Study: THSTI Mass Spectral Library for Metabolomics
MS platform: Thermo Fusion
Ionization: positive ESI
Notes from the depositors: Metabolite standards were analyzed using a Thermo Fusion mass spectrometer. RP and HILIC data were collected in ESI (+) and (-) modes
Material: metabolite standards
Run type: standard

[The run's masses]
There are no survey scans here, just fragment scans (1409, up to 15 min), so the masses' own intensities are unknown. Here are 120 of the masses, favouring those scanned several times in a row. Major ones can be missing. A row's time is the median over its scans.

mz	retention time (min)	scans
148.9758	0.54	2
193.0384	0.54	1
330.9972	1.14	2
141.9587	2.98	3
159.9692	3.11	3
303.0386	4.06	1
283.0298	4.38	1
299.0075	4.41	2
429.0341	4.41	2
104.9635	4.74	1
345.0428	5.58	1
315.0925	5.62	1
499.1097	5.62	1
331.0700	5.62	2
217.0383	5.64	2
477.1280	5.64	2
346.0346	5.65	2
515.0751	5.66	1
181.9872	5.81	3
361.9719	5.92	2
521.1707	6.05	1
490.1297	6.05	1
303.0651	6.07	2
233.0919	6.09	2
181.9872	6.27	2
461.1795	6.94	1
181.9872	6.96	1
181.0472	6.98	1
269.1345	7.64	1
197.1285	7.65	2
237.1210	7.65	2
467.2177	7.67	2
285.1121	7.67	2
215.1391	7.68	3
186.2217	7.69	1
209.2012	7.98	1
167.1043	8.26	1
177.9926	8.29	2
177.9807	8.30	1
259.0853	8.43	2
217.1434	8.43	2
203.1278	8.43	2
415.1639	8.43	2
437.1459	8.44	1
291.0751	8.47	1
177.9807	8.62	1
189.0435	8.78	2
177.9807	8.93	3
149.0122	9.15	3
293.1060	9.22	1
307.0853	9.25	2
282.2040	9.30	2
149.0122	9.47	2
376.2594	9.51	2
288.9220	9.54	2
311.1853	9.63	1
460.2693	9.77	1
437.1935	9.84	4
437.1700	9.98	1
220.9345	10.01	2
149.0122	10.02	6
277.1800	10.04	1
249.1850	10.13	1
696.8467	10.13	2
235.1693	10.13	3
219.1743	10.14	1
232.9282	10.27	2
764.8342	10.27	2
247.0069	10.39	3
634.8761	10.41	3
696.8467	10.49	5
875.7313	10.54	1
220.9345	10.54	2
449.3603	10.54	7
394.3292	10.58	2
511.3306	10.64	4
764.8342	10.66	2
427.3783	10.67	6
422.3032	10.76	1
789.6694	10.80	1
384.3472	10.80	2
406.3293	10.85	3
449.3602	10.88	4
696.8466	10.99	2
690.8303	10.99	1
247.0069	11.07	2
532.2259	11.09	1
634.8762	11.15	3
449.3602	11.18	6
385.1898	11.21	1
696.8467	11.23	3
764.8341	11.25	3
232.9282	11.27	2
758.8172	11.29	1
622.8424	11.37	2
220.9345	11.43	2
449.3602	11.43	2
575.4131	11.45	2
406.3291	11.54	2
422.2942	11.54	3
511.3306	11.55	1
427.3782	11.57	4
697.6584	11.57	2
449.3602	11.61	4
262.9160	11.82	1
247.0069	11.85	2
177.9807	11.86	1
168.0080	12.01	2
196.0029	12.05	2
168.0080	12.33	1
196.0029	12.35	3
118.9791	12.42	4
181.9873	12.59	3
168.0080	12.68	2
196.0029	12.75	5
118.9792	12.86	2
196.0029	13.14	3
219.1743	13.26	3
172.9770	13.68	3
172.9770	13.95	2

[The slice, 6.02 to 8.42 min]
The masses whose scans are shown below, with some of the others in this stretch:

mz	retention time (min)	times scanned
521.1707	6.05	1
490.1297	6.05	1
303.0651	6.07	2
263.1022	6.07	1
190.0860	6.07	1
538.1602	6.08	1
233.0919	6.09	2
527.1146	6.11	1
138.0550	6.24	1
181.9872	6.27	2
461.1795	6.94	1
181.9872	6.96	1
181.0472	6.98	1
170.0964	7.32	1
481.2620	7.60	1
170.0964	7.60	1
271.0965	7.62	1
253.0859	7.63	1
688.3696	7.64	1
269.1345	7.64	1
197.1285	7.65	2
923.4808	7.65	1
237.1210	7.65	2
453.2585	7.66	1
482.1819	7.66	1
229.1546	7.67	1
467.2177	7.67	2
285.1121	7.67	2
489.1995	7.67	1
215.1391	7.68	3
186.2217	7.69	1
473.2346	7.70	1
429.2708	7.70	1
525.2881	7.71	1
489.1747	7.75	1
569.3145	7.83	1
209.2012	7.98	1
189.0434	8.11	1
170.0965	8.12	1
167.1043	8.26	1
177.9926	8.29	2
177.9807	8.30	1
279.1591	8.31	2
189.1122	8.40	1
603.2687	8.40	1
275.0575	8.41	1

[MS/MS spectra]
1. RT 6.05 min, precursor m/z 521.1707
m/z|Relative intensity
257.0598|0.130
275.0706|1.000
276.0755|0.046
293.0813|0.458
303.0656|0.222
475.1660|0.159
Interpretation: Ranked ion formulas (unconfirmed): C23H29N4O8S+ 0.20. Losses from the precursor: CH2O2 to 475.1660.

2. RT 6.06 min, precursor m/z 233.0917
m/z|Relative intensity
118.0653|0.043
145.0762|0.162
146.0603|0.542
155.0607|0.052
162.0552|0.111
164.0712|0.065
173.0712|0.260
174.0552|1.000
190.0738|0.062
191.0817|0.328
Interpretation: Likely formula C12H12N2O3 ([M+H]+, ion C12H13N2O3+). (p = 0.77)

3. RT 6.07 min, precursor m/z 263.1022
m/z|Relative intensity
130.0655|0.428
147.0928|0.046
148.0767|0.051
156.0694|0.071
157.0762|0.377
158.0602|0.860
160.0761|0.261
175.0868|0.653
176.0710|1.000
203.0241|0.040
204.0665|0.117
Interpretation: Peaks explained: 176.0710 C10H10NO2+, 175.0868 C10H11N2O+, 158.0602 C10H8NO+, 130.0655 C9H8N+. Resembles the [M+H]+ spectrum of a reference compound (CC(=O)NC(Cc1c[nH]c2ccccc(=O)c12)C(=O)O, m/z 275.1026); the precursor differs by -C. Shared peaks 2, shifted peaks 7. So [M+H]+ of C13H14N2O4. The formula is firmer than the structure.

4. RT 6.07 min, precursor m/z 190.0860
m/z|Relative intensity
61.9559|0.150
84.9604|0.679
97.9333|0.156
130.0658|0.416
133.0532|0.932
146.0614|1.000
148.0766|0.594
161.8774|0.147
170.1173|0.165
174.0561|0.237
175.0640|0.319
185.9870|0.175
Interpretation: Best ion formula, uncertain: C11H12NO2+. This scan alone may not settle the call.

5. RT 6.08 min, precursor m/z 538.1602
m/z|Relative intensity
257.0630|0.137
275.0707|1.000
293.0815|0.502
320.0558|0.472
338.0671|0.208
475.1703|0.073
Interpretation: Ranked ion formulas (unconfirmed): C25H27F3N3O5S+ 0.41.

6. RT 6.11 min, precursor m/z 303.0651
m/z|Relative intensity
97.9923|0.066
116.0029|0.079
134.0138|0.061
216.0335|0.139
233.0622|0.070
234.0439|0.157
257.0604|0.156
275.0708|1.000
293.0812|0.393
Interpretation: Losses from the precursor: CO to 275.0708, CH2O2 to 257.0604.

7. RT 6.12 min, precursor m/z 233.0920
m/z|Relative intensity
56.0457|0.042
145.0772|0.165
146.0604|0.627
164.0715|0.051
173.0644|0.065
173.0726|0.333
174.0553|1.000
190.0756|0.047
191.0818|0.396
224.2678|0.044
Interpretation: Ion formula C12H13N2O3+; adduct and structure open. This ion alone may not settle the call. (p = 0.96)

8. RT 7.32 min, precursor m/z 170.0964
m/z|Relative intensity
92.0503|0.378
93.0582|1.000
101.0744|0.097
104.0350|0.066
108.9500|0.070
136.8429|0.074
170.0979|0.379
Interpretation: Ion formula C12H12N+; adduct and structure open. This scan alone may not settle the call. (p = 0.98)

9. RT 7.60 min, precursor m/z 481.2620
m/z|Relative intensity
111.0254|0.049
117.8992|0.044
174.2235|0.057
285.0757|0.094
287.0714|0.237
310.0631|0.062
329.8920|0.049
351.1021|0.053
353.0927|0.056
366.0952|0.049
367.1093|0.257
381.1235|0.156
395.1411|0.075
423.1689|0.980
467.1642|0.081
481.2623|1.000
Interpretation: Best ion formula, uncertain: C20H42NaO11+. This ion alone may not settle the call. Some main peaks are unassigned, so the spectrum may be mixed.

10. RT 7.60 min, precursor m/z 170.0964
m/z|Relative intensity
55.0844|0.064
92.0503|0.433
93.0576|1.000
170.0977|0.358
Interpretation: Ion formula C12H12N+; adduct and structure open. (p = 1.00)

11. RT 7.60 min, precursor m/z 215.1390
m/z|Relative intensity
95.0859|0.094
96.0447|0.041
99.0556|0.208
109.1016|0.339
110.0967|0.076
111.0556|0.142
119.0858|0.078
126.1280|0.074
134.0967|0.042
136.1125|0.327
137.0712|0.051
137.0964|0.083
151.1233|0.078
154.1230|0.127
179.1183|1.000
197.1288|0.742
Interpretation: Assigned product ions: 197.1288 C10H17N2O2+, 179.1183 C10H15N2O+, 136.1125 C9H14N+, 111.0556 C5H7N2O+, 109.1016 C8H13+, 99.0556 C4H7N2O+. Likely formula C10H18N2O3 ([M+H]+, ion C10H19N2O3+). (p = 1.00)

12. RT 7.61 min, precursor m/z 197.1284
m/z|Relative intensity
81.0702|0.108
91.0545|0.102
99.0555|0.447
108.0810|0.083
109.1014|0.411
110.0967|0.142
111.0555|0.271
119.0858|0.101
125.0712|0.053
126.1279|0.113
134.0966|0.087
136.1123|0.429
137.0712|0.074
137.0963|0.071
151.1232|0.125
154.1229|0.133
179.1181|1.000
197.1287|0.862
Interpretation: Elutes with scan 11, and together they fit one molecule, C10H18N2O3, as [M+H]+ there and [M+H-H2O]+ here. The ion is then C10H17N2O2+.

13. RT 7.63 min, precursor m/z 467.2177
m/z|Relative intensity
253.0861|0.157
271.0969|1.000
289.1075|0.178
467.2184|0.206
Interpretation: Assigned product ions: 289.1075 C16H17O5+, 271.0969 C16H15O4+, 253.0861 C16H13O3+. Best ion formula, uncertain: C26H31N2O6+. (p = 0.66)

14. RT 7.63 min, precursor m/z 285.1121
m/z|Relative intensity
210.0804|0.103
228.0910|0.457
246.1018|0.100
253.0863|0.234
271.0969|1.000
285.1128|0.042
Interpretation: Assigned product ions: 271.0969 C16H15O4+, 253.0863 C16H13O3+. Likely formula C17H16O4 ([M+H]+, ion C17H17O4+). (p = 0.75).
Structure candidates for C17H16O4 [M+H]+, most likely first:
  Mollugin, COC(=O)c1c2c(c3ccccc3c1O)OC(C)(C)C=C2 0.32
  none of these 0.68

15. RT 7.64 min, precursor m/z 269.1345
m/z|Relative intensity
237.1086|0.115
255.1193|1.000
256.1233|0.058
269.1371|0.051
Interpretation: Ranked ion formulas (unconfirmed): C15H19F2O2+ 0.78; C9H21N2O7+ 0.21. Assuming C15H19F2O2+: assigned product ions: 255.1193 C14H17F2O2+, 237.1086 C14H15F2O+. Losses from the precursor: CH4O to 237.1086.

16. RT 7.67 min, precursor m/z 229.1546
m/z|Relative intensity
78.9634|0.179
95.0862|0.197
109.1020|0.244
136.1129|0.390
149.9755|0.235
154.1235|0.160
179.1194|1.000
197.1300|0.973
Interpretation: Best ion formula, uncertain: C11H21N2O3+. The call may need more than this one scan.

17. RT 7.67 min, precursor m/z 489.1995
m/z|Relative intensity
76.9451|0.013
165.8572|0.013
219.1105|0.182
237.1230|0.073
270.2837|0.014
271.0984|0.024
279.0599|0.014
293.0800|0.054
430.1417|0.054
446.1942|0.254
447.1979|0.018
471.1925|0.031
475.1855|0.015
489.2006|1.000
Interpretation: Ranked ion formulas (unconfirmed): C26H30N2NaO6+ 0.31. Losses from the precursor: HNCO to 446.1942.

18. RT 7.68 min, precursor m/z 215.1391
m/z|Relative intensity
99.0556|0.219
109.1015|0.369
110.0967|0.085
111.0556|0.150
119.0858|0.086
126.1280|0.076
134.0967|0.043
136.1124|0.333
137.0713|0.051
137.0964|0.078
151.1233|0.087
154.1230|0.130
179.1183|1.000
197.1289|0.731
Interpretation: Peaks explained: 197.1289 C10H17N2O2+, 179.1183 C10H15N2O+. Ion formula C10H19N2O3+; adduct and structure open. (p = 1.00)

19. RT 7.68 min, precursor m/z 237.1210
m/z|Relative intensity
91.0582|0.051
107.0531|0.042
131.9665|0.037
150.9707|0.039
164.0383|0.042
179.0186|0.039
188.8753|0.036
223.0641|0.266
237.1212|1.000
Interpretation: Appears at about the same time as scan 11, and together they fit one molecule, C10H18N2O3, as [M+H]+ there and [M+Na]+ here. That would make the ion C10H18N2NaO3+.

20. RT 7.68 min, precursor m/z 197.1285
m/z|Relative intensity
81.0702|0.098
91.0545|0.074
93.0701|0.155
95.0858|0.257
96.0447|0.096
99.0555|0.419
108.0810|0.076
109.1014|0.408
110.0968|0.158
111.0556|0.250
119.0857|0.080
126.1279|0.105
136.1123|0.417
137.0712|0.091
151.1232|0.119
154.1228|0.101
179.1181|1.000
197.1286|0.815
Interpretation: Comes out with scan 11, and together they fit one molecule, C10H18N2O3, as [M+H]+ there and [M+H-H2O]+ here. That would make the ion C10H17N2O2+.

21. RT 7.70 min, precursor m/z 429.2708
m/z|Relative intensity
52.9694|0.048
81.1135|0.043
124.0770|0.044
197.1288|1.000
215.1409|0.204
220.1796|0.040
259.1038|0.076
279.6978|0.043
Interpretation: Elutes with scan 11, and together they fit one molecule, C10H18N2O3, as [M+H]+ there and [2M+H]+ here. That would make the ion C20H37N4O6+.

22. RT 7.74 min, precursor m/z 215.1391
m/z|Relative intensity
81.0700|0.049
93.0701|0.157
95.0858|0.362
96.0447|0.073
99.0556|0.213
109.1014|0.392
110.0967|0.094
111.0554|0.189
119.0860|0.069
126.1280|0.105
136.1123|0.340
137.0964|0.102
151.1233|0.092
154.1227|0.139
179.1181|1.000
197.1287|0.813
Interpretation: Fragment formulas: 197.1287 C10H17N2O2+, 179.1181 C10H15N2O+. Ion formula C10H19N2O3+; adduct and structure open. (p = 1.00)

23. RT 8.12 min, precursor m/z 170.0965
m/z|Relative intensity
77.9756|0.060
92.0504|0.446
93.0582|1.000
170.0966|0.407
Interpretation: Ion formula C12H12N+; adduct and structure open. This scan alone may not settle the call. (p = 0.98)

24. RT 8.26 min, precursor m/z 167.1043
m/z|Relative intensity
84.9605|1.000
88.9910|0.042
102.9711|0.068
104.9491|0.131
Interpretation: Likely inorganic or metal-containing ion. This scan alone may not settle the call. (p = 0.78)

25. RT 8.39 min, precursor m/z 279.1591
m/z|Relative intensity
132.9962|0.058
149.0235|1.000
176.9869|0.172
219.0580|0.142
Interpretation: Likely formula C16H22O4 ([M+H]+, ion C16H23O4+). (p = 0.96) Likely class: Benzene and substituted derivatives.

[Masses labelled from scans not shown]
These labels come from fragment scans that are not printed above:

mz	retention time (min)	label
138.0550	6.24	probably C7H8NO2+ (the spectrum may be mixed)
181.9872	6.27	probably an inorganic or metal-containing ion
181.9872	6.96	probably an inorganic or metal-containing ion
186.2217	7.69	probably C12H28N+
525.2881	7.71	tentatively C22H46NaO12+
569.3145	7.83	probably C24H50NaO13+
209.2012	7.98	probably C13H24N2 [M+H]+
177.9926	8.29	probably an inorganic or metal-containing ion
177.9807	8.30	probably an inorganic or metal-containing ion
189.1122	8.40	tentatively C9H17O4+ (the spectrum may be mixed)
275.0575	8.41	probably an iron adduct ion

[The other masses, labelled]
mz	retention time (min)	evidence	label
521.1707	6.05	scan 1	unknown
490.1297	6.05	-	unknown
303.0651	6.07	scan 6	unknown
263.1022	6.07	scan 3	probably C13H14N2O4 [M+H]+
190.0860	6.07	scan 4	tentatively C11H12NO2+
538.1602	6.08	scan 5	unknown
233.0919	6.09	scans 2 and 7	probably C12H12N2O3 [M+H]+
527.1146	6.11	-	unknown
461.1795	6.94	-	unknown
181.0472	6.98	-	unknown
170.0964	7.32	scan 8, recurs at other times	probably C12H12N+ (perhaps background, or a peak's tail)
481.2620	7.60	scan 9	tentatively C20H42NaO11+ (the spectrum may be mixed)
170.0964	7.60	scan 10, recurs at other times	C12H12N+ (perhaps background, or a peak's tail)
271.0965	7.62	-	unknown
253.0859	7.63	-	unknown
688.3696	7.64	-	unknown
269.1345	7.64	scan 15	unknown
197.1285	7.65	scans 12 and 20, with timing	probably [M+H-H2O]+ of the molecule that gives 215.1391 (C10H18N2O3)
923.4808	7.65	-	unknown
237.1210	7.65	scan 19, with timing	probably [M+Na]+ of the molecule that gives 215.1391 (C10H18N2O3)
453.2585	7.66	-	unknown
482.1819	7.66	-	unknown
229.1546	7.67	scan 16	tentatively C11H21N2O3+
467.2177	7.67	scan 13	tentatively C26H31N2O6+
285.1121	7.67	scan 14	probably C17H16O4 [M+H]+
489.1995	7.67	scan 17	unknown
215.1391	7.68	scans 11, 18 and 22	probably C10H18N2O3 [M+H]+
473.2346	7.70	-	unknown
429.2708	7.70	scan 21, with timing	probably [2M+H]+ of the molecule that gives 215.1391 (C10H18N2O3)
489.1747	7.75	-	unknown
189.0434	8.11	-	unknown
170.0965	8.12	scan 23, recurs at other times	probably C12H12N+ (perhaps background, or a peak's tail)
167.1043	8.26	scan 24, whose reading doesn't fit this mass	unknown
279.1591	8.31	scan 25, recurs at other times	probably C16H22O4 [M+H]+ (perhaps background, or a peak's tail)
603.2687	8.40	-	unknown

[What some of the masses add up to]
- At 7.68 min, 4 masses probably come from one molecule, C10H18N2O3: 215.1391 [M+H]+, 237.1210 [M+Na]+, 197.1285 [M+H-H2O]+ and 429.2708 [2M+H]+.